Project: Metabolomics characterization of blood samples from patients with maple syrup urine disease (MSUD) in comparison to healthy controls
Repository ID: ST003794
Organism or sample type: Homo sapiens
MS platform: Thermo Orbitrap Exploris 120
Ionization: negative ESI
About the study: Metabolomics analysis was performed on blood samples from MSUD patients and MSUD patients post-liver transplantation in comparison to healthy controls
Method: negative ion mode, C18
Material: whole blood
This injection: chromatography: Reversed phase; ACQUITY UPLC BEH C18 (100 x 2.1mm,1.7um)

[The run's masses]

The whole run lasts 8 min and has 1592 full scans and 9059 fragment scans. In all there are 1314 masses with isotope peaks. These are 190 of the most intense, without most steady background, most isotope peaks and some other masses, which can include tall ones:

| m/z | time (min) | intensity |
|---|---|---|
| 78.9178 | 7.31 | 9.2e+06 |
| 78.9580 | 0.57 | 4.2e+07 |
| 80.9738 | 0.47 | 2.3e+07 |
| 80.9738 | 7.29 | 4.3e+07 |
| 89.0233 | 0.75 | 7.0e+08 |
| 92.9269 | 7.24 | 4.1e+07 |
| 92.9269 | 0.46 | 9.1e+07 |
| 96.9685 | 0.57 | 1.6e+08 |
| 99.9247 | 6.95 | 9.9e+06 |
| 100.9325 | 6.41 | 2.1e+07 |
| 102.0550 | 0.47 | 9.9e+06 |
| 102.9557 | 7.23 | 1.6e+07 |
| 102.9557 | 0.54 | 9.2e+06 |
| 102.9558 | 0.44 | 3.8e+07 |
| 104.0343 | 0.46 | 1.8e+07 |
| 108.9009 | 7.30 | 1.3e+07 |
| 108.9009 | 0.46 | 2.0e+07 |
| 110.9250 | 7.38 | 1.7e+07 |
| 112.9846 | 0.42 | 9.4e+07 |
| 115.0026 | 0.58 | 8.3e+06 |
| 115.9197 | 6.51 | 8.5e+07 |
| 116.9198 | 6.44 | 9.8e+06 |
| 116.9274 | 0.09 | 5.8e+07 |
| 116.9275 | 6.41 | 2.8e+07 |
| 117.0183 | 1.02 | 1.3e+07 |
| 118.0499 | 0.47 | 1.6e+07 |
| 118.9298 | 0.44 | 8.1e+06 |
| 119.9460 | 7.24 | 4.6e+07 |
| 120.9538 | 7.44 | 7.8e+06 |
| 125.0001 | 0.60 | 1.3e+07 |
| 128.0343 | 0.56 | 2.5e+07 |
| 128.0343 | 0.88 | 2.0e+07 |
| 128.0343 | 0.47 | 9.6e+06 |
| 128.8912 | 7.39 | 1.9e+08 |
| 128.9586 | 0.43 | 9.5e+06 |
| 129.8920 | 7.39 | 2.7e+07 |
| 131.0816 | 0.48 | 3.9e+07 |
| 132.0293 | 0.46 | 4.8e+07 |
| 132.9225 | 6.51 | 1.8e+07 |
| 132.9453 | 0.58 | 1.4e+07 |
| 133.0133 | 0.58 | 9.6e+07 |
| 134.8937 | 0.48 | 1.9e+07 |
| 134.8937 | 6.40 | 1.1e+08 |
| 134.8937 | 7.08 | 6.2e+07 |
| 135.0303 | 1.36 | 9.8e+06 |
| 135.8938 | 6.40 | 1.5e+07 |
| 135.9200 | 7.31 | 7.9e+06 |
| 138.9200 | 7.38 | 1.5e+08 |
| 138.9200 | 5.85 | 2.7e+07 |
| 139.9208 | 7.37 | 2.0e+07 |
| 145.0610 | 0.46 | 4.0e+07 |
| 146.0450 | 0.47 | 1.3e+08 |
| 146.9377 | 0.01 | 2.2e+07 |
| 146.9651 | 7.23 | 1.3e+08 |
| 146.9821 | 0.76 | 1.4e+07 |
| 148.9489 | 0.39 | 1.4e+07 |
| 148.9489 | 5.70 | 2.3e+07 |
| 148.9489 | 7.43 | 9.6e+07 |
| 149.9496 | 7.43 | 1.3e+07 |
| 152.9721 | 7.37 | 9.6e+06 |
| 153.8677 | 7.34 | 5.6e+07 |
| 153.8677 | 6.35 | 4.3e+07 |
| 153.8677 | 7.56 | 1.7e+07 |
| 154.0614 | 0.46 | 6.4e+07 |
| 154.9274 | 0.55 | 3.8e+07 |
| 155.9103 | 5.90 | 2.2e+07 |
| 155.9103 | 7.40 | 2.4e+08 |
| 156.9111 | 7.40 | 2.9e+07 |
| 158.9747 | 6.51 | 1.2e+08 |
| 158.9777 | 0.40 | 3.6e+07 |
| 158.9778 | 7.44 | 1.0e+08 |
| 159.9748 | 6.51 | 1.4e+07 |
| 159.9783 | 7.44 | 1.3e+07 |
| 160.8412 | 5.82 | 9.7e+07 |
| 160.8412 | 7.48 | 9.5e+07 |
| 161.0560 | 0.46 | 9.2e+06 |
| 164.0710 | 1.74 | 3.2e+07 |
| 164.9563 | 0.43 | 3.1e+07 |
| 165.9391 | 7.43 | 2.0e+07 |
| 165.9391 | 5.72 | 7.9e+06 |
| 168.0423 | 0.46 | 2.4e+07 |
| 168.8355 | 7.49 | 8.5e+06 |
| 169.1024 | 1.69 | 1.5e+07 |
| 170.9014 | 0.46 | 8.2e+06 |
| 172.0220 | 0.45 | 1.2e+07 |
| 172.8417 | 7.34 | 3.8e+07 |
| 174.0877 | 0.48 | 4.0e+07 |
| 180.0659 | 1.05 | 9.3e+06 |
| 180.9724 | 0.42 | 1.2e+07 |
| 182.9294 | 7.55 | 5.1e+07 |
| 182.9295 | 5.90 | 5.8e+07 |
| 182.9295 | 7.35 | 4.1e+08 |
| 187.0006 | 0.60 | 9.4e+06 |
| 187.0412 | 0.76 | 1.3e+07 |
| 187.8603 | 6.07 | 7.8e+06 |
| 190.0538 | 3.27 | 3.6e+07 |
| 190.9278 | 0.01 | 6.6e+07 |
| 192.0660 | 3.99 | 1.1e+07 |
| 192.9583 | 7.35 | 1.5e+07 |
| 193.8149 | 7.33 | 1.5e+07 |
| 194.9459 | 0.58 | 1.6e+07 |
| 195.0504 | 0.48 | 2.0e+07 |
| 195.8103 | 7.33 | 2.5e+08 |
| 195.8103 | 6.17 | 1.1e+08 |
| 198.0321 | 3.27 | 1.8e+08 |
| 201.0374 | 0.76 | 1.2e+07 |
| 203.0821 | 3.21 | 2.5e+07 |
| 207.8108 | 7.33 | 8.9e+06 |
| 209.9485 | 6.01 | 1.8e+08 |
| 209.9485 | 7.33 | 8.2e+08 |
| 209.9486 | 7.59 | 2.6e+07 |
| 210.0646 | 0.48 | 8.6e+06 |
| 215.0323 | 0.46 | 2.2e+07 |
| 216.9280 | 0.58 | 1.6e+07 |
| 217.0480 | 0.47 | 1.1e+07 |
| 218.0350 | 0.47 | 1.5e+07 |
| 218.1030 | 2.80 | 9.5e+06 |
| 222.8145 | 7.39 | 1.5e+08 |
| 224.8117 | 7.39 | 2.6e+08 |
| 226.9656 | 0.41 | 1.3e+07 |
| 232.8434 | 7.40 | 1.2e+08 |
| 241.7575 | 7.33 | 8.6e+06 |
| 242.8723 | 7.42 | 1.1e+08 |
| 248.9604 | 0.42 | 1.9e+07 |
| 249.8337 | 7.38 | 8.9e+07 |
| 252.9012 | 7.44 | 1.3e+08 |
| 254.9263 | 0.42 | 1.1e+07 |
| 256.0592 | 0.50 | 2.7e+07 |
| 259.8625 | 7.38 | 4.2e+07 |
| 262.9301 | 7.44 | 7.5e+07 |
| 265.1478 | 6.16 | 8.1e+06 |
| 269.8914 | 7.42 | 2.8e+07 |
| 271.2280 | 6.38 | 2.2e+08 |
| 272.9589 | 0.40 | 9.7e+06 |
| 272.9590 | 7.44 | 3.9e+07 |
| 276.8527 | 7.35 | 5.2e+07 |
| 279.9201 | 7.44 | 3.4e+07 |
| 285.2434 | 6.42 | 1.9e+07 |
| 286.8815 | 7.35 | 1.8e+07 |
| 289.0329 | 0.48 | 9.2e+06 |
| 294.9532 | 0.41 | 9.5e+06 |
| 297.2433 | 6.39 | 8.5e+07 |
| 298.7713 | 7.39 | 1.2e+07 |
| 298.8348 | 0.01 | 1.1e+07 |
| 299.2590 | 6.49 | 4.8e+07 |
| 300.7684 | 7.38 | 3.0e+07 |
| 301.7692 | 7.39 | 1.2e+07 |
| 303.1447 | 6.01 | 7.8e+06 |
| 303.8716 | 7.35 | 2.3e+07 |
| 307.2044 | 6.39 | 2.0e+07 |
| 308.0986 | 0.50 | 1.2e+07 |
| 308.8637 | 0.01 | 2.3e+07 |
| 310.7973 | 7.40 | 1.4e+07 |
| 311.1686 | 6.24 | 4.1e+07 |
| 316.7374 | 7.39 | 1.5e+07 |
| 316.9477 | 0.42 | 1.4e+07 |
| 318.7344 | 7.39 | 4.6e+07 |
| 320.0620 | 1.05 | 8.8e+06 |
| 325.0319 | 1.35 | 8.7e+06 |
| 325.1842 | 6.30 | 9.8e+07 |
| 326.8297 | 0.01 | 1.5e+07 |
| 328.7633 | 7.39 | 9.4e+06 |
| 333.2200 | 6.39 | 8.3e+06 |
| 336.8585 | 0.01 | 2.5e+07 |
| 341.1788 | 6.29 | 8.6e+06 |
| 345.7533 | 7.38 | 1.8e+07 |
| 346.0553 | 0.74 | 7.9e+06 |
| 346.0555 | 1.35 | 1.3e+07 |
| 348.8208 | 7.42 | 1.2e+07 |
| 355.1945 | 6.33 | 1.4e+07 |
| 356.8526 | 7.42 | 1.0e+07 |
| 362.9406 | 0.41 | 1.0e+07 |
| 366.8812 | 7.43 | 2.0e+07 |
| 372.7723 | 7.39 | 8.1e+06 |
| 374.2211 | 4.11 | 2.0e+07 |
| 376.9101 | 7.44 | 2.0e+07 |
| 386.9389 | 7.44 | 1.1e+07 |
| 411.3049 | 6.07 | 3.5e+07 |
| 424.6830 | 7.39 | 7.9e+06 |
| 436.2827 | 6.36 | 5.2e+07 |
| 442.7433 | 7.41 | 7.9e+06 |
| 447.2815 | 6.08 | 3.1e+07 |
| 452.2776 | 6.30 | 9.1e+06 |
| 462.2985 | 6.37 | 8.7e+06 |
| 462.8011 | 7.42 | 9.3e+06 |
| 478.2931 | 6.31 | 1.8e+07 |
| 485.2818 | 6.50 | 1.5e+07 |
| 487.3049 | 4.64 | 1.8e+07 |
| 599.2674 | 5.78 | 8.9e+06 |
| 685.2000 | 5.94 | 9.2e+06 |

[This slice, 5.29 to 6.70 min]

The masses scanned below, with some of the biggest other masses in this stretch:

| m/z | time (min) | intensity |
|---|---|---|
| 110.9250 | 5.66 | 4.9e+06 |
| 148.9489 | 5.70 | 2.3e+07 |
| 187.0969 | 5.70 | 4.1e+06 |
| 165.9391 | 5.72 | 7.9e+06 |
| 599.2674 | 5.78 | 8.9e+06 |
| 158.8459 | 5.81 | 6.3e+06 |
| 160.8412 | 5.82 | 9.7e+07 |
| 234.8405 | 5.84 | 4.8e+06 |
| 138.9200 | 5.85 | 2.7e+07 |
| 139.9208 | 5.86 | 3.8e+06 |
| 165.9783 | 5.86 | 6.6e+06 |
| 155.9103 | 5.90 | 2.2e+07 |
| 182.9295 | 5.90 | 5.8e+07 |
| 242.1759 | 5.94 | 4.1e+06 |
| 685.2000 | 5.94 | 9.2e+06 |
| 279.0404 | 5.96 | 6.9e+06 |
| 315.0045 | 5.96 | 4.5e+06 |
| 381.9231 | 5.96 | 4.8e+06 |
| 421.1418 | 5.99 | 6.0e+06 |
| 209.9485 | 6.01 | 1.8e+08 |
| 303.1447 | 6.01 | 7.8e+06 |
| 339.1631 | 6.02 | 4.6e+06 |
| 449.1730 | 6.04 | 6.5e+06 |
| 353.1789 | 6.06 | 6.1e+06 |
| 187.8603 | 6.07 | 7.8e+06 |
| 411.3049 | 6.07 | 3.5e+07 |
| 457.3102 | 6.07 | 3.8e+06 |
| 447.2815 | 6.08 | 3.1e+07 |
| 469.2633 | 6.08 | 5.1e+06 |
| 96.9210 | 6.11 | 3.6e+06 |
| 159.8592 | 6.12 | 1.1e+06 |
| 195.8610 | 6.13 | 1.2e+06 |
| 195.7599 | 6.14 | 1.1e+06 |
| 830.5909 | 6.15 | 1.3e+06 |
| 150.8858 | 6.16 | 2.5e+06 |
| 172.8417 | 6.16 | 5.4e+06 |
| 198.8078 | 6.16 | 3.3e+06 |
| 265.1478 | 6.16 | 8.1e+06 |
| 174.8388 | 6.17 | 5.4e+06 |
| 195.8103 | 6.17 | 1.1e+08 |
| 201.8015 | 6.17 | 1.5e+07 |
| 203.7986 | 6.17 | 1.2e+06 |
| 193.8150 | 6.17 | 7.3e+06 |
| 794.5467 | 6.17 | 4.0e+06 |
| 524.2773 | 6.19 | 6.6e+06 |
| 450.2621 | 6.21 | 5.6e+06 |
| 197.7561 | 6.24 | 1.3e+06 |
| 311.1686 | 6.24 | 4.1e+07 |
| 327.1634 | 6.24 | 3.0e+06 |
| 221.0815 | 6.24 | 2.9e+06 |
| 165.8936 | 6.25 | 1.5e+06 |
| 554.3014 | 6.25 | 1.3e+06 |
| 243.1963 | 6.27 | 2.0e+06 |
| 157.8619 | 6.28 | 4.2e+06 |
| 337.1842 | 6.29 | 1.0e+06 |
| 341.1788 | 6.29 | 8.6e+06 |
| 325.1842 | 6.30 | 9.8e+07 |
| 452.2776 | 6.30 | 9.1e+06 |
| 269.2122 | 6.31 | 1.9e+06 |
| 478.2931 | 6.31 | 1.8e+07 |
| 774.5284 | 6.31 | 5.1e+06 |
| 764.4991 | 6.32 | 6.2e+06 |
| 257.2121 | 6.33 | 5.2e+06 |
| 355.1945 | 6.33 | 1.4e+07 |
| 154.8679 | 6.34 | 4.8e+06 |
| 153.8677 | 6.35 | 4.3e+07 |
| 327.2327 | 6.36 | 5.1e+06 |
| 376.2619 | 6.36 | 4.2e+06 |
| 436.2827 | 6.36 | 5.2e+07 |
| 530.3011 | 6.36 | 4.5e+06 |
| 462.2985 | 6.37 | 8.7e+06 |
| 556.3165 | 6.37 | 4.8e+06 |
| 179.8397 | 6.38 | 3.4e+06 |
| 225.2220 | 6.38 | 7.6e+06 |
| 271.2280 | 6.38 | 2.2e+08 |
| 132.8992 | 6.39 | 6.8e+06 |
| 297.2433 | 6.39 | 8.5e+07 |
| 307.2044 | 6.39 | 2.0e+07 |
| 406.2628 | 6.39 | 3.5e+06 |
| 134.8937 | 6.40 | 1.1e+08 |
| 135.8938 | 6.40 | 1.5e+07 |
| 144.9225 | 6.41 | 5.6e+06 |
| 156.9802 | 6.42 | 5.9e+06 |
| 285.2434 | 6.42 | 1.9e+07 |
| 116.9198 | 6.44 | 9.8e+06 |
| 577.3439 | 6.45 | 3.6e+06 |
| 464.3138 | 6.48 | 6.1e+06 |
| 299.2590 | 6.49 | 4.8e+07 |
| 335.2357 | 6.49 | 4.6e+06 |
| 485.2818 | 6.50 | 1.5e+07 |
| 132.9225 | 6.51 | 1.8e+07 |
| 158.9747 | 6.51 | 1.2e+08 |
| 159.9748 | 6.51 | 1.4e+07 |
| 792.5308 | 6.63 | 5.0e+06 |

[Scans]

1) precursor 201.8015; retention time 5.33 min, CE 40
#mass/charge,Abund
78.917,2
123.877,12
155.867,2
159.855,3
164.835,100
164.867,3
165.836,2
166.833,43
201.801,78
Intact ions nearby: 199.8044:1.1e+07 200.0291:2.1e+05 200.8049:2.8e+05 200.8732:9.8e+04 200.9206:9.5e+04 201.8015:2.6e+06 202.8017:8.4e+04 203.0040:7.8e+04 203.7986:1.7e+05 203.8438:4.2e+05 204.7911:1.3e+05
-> Reads as inorganic or metal-containing ion. (p = 0.80)

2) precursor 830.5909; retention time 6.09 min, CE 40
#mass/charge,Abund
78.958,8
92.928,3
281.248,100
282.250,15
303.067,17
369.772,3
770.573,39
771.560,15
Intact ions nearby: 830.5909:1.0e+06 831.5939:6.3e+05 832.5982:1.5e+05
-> Ion C45H85NO10P-, likely [M+HCOO]- of C44H84NO8P; structure open. (p = 0.95). Class: Glycerophospholipids.
Annotated peaks: 78.958 O3P- | 281.248 C18H33O2-

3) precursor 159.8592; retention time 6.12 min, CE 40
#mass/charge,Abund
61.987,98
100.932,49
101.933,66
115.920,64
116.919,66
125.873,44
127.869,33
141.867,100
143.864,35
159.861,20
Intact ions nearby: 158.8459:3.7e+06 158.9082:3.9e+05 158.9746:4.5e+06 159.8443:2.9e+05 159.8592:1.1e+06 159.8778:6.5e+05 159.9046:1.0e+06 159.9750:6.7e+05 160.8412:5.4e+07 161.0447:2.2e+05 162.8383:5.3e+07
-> Reads as inorganic or metal-containing ion. (p = 0.80) The spectrum may be mixed.

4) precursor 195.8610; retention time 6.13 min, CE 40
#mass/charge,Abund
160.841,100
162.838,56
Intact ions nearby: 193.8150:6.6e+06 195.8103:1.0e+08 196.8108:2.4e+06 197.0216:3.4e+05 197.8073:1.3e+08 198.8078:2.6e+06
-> Reads as inorganic or metal-containing ion. (p = 0.80) The spectrum may be mixed.

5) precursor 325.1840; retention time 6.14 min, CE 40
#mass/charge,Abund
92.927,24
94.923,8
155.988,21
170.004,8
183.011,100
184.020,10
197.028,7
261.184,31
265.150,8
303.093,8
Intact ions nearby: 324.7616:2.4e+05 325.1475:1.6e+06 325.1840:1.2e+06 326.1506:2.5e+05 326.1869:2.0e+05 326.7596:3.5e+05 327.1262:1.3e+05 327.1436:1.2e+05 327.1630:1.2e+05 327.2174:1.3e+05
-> Ion C18H29O3S-, likely [M-H]- of C18H30O3S; structure open. (p = 0.94). Class: Benzene and substituted derivatives.
Annotated peaks: 155.988 C6H4O3S-• | 183.011 C8H7O3S- | 261.184 C17H25O2- (CH4OS lost)

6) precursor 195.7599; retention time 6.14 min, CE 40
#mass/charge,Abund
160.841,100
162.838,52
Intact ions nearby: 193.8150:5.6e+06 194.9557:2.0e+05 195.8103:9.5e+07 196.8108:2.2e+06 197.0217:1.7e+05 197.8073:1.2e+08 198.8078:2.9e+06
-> Reads as inorganic or metal-containing ion. (p = 0.80) The spectrum may be mixed.

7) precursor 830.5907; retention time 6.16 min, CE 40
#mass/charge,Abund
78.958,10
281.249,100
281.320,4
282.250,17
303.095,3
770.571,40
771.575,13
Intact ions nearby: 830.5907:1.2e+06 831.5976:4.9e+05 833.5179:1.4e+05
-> Ion C45H85NO10P-, likely [M+HCOO]- of C44H84NO8P; structure open.

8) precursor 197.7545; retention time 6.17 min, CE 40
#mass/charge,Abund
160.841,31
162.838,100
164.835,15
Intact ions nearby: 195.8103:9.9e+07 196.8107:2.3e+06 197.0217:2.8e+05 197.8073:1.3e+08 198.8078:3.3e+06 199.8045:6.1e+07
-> Reads as inorganic or metal-containing ion. (p = 0.80) The spectrum may be mixed.

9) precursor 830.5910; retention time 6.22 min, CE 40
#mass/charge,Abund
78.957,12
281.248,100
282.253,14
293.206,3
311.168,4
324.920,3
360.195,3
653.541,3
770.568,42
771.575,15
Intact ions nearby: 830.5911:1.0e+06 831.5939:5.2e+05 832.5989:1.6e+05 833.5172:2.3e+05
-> Lipid: PC 18:1_18:1 (C44H84NO8P, [M+HCOO]-).
Annotated peaks: 281.248 C18H33O2- | 770.568 C43H81NO8P- (C2H4O2 lost) | 771.575 C43H82NO8P-•

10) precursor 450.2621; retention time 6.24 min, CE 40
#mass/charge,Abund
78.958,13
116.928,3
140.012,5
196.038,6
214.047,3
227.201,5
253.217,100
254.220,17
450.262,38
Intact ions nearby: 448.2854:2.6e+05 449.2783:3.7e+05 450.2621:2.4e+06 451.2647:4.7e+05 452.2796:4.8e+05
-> LPE 16:1, C21H42NO7P, [M-H]-; lysophosphatidylethanolamine by its class-specific fragments. Double-bond position and branching are not determined.
Annotated peaks: 78.958 O3P- | 140.012 C2H7NO4P- | 227.201 C14H27O2- | 450.262 C21H41NO7P- precursor

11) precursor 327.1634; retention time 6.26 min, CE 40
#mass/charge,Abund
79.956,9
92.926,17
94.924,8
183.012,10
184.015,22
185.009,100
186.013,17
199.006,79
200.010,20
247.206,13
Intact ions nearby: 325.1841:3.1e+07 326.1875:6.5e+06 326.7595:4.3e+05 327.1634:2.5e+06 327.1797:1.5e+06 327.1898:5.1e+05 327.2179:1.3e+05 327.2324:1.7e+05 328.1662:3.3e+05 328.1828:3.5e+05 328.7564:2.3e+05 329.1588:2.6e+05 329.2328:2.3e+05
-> Tentative composition C17H27O4S-. A better scan would help confirm this. The spectrum may be mixed.

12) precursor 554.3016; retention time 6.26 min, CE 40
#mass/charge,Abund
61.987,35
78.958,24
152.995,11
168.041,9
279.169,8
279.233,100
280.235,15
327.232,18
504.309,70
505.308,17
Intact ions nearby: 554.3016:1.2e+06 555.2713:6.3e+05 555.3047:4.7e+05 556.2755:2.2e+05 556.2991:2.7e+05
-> Tentative composition C26H50ClNO7P-. A better scan would help confirm this.

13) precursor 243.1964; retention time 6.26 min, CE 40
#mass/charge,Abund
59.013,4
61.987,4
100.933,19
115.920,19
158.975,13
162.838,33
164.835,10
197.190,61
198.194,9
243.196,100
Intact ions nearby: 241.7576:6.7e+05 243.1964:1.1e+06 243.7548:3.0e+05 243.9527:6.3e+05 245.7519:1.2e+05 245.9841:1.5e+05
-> The ion is C14H27O3-.

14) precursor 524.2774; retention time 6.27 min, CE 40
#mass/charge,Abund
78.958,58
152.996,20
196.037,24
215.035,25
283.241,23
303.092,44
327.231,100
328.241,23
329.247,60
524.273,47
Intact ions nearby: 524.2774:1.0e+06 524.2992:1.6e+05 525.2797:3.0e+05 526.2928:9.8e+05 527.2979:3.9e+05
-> lysophosphatidylethanolamine; LPE 22:6; C27H44NO7P; [M-H]-. Double-bond position and branching are not determined.
Annotated peaks: 78.958 O3P- | 152.996 C3H6O5P- | 196.037 C5H11NO5P- | 283.241 C21H31- | 327.231 C22H31O2- | 329.247 C22H33O2- | 524.273 C27H43NO7P- precursor

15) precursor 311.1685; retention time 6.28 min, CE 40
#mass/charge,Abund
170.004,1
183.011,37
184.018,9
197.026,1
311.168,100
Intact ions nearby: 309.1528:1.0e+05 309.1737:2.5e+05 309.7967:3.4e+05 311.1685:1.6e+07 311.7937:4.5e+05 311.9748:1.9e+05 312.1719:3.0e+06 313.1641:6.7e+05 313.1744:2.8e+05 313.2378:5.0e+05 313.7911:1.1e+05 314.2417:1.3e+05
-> Candidate ion formulas, none certain: C17H27O3S-, score 0.55. Top candidate: [M-H]- of C17H28O3S. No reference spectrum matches.

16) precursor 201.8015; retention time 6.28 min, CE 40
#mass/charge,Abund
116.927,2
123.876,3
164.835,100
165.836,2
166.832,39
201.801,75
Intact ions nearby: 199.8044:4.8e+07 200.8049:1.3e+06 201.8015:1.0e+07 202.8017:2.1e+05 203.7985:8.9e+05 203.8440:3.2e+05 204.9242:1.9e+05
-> Reads as inorganic or metal-containing ion. (p = 0.80)

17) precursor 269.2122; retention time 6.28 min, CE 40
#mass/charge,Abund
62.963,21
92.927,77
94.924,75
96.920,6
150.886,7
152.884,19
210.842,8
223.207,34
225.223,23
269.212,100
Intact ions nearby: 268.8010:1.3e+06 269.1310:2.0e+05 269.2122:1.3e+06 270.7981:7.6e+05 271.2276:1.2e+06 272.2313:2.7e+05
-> Losses from the precursor: CH2O2 to 223.207. No formula scored well. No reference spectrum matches. The spectrum may be mixed.

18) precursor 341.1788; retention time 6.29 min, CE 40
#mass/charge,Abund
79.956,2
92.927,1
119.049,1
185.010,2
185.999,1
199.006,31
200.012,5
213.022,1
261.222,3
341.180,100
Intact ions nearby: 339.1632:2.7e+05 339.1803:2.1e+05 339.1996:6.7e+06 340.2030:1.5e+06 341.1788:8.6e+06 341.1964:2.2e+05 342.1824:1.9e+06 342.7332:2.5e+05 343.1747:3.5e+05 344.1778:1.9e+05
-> Candidate ion formulas, none certain: C18H29O4S-, score 0.59. Top candidate: [M-H]- of C18H30O4S. Assuming C18H29O4S-: peaks explained: 261.222 C18H29O-, 199.006 C8H7O4S-. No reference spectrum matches.

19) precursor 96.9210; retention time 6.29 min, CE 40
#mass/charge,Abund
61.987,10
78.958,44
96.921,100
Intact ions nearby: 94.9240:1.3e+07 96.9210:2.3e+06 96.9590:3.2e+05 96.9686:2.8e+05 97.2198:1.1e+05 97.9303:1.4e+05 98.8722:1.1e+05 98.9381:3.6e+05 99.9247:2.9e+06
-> Reads as inorganic or metal-containing ion. A better scan would help confirm this. (p = 0.78)

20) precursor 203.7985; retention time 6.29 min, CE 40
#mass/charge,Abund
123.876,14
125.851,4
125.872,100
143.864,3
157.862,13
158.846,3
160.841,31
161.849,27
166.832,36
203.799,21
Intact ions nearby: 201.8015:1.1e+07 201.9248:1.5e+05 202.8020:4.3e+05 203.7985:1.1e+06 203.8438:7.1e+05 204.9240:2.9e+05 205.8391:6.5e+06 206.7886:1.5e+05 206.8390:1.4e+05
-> Reads as inorganic or metal-containing ion. (p = 0.80)

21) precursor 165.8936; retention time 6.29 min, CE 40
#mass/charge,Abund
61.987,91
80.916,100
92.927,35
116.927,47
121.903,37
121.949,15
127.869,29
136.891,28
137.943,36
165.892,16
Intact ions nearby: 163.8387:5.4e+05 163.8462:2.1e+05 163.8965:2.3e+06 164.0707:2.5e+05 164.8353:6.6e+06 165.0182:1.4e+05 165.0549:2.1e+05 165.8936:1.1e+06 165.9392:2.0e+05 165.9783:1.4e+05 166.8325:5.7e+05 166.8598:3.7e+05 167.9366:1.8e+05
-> Reads as inorganic or metal-containing ion. (p = 0.80)

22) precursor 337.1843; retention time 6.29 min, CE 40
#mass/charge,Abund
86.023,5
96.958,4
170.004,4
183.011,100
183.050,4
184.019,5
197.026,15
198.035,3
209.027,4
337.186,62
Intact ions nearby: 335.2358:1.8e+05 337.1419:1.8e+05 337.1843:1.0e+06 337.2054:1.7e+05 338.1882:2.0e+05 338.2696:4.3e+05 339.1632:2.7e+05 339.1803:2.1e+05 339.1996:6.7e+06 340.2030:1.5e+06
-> Candidate ion formulas, none certain: C19H29O3S-, score 0.16. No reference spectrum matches.

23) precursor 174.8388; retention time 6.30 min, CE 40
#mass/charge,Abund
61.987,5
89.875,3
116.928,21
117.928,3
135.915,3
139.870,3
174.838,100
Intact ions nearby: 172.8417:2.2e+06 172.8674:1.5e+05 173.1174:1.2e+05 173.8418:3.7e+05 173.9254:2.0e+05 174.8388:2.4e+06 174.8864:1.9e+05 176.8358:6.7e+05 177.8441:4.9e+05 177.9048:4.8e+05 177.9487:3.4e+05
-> Reads as inorganic or metal-containing ion. (p = 0.80)

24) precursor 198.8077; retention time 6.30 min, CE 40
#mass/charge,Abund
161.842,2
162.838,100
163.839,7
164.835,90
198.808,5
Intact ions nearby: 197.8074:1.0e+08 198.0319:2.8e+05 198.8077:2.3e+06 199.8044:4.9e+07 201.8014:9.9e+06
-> Reads as inorganic or metal-containing ion. (p = 0.80)

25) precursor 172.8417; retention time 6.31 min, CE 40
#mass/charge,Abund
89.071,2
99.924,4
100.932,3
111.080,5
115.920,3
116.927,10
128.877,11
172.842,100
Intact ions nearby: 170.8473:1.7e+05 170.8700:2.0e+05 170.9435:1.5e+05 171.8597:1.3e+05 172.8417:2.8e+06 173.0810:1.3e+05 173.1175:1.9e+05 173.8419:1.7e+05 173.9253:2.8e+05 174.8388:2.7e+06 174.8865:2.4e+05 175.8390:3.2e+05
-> Reads as inorganic or metal-containing ion. (p = 0.80)

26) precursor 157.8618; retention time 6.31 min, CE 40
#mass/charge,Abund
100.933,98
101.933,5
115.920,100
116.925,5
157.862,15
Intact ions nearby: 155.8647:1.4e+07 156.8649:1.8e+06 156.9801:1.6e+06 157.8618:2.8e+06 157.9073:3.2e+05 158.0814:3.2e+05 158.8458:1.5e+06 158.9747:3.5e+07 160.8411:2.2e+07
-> Reads as inorganic or metal-containing ion. (p = 0.80)

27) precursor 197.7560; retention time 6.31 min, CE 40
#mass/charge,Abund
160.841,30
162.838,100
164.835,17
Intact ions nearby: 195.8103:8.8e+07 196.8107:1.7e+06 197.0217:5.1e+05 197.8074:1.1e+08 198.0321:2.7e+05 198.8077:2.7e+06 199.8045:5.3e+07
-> Reads as inorganic or metal-containing ion. (p = 0.80) The spectrum may be mixed.

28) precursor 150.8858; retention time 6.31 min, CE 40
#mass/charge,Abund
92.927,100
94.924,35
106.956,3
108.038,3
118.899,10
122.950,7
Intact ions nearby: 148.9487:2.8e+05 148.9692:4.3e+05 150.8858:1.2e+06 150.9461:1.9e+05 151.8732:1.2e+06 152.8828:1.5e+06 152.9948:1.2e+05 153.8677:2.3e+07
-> Reads as inorganic or metal-containing ion. (p = 0.80)

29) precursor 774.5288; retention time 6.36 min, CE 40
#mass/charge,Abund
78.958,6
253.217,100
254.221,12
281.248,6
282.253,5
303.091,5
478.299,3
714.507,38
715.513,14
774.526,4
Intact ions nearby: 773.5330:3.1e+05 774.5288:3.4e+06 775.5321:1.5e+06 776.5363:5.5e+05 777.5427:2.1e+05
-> PC 16:1_16:1, C40H76NO8P, [M+HCOO]-; phosphatidylcholine by its class-specific fragments.
Annotated peaks: 78.958 O3P- | 774.526 C41H77NO10P- precursor

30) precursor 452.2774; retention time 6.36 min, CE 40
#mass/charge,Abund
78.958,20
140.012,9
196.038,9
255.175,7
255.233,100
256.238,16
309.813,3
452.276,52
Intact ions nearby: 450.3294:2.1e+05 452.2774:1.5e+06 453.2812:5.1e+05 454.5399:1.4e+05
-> Lipid: LPE 16:0 (C21H44NO7P, [M-H]-). The spectrum gives chain length, not branching or attachment site.
Annotated peaks: 78.958 O3P- | 140.012 C2H7NO4P- | 196.038 C5H11NO5P- | 452.276 C21H43NO7P- precursor

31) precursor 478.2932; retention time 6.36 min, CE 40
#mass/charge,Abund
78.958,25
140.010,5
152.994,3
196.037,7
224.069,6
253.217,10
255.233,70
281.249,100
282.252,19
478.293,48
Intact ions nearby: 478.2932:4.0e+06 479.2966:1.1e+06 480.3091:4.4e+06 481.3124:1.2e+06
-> Level 3: LPE 18:1 | C23H46NO7P | [M-H]-. The chain is known only by its carbons and double bonds.
Annotated peaks: 78.958 O3P- | 196.037 C5H11NO5P- | 478.293 C23H45NO7P- precursor

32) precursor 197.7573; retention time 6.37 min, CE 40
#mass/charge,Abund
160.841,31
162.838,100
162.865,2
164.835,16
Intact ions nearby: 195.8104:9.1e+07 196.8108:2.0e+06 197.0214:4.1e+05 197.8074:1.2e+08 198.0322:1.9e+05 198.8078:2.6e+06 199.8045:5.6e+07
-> Reads as inorganic or metal-containing ion. (p = 0.80) The spectrum may be mixed.

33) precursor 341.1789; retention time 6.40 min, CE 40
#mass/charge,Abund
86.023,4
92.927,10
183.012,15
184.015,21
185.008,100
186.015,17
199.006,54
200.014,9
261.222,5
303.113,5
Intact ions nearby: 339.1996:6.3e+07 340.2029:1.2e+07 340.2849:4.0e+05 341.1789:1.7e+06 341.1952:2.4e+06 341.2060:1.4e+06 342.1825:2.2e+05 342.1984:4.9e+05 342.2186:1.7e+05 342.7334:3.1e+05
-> Ion C18H29O4S-, likely [M-H]- of C18H30O4S; structure open. The spectrum may be mixed.

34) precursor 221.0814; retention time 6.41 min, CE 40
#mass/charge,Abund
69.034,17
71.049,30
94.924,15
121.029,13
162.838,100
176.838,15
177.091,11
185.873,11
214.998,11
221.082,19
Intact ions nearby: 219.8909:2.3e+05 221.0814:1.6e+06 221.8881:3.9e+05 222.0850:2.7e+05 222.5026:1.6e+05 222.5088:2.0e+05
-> The ion is C12H13O4-. Much of the strong signal is not assigned to this ion.

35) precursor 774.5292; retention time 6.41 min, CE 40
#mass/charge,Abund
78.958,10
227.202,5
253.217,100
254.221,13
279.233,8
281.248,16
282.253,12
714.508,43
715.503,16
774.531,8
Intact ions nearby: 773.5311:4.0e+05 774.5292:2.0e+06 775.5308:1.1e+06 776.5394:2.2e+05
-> Level 3: PC 16:1_16:1 | C40H76NO8P | [M+HCOO]-.
Annotated peaks: 78.958 O3P- | 774.531 C41H77NO10P- precursor

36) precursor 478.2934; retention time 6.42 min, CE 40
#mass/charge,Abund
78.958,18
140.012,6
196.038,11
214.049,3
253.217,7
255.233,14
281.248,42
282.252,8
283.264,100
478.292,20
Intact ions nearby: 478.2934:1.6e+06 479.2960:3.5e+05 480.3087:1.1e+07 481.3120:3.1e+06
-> LPE 18:1, C23H46NO7P, [M-H]-; lysophosphatidylethanolamine by its class-specific fragments. The chain is known only by its carbons and double bonds.
Annotated peaks: 78.958 O3P- | 140.012 C2H7NO4P- | 253.217 C16H29O2- | 478.292 C23H45NO7P- precursor

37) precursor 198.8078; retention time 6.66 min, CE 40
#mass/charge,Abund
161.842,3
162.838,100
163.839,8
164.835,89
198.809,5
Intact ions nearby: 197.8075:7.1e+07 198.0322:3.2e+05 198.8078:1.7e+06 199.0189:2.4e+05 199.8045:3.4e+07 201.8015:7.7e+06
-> Reads as inorganic or metal-containing ion. (p = 0.80)

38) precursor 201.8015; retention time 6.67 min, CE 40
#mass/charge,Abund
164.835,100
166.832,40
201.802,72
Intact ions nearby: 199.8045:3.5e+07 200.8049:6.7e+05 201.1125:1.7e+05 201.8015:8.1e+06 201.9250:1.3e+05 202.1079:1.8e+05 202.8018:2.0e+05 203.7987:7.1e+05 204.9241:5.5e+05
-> Reads as inorganic or metal-containing ion. (p = 0.80)

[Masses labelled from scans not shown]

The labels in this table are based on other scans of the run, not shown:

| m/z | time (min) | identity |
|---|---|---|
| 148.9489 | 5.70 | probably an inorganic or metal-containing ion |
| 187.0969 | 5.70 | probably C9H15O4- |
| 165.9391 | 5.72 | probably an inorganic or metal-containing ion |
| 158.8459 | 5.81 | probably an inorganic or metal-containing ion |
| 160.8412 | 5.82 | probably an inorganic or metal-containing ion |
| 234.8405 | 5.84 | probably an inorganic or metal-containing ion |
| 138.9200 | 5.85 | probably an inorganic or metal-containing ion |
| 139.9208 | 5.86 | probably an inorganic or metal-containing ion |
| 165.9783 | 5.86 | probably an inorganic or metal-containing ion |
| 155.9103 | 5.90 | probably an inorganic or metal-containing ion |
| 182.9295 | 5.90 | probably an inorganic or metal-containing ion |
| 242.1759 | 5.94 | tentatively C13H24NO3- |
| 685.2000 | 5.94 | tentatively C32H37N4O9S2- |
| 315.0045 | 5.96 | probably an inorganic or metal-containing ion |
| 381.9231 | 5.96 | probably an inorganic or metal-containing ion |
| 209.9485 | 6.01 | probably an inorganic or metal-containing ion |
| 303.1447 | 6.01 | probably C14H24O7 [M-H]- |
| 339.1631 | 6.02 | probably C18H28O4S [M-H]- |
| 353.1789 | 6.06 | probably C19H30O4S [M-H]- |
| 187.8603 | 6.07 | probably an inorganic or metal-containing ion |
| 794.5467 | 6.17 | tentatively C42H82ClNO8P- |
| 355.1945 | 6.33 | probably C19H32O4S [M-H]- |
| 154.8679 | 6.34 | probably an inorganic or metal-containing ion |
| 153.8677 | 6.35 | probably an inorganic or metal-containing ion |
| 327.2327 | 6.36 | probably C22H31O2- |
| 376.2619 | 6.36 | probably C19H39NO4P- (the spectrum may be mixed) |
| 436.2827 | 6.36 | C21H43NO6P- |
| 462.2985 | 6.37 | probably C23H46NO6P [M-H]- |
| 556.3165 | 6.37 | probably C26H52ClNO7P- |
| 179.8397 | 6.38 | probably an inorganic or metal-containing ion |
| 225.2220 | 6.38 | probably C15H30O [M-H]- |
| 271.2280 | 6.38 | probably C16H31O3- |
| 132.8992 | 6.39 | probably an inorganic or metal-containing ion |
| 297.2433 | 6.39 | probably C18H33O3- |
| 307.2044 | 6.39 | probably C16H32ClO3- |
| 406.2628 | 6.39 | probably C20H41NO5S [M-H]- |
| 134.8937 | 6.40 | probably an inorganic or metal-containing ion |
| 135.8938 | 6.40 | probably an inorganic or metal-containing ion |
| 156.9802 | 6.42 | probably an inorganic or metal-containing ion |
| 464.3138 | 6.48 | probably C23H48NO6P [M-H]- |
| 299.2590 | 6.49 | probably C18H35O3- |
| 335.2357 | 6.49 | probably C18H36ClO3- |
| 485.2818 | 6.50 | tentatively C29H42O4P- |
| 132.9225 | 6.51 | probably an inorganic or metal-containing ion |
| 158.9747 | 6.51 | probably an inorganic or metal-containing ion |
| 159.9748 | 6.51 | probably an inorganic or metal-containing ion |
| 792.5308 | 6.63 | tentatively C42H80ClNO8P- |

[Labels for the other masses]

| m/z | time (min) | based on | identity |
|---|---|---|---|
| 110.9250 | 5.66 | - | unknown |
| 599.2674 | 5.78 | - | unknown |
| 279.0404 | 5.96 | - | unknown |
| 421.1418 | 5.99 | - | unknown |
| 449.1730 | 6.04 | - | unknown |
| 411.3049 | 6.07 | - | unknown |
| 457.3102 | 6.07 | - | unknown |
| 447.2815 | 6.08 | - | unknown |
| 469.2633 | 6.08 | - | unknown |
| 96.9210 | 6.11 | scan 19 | probably an inorganic or metal-containing ion |
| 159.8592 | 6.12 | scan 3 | probably an inorganic or metal-containing ion |
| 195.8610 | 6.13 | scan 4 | probably an inorganic or metal-containing ion |
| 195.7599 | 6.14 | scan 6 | probably an inorganic or metal-containing ion |
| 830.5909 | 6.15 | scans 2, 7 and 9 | PC 18:1_18:1, C44H84NO8P [M+HCOO]- |
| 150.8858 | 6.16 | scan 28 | probably an inorganic or metal-containing ion |
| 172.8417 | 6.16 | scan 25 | probably an inorganic or metal-containing ion |
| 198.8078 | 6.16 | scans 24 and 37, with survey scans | probably an isotope peak of 195.8103 |
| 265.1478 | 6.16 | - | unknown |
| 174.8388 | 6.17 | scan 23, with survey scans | probably an isotope peak of 172.8417 |
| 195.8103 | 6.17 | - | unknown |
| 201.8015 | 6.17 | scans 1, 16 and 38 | probably an inorganic or metal-containing ion |
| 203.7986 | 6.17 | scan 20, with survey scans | probably an isotope peak of 201.8015 |
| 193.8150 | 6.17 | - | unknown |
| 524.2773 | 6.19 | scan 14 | LPE 22:6, C27H44NO7P [M-H]- |
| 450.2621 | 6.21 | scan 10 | LPE 16:1, C21H42NO7P [M-H]- |
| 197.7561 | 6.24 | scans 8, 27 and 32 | probably an inorganic or metal-containing ion |
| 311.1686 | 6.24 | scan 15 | unknown |
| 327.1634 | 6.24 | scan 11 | tentatively C17H27O4S- (the spectrum may be mixed) |
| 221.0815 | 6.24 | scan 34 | probably C12H13O4- (the spectrum may be mixed) |
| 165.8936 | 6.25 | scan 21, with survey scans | probably an isotope peak of 163.8965 |
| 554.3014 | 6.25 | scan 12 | tentatively C26H50ClNO7P- |
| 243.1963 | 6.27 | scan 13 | probably C14H27O3- |
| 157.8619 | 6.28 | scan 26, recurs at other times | probably an inorganic or metal-containing ion (perhaps background, or a peak's tail) |
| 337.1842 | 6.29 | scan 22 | unknown |
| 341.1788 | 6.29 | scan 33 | probably C18H30O4S [M-H]- (the spectrum may be mixed) |
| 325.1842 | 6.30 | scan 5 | probably C18H30O3S [M-H]- |
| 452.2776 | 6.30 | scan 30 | LPE 16:0, C21H44NO7P [M-H]- |
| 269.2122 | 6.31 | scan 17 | unknown |
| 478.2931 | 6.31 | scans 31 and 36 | LPE 18:1, C23H46NO7P [M-H]- |
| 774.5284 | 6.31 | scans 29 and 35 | PC 16:1_16:1, C40H76NO8P [M+HCOO]- |
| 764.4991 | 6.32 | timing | probably [M+Cl]- of the molecule that gives 774.5284 (PC 16:1_16:1) |
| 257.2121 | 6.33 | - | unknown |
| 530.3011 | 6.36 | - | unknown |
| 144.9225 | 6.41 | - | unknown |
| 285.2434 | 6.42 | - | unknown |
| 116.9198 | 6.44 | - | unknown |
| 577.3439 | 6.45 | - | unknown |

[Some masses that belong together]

- At 6.31 min, 2 masses probably come from one molecule, PC 16:1_16:1 (C40H76NO8P): 774.5284 [M+HCOO]- and 764.4991 [M+Cl]-.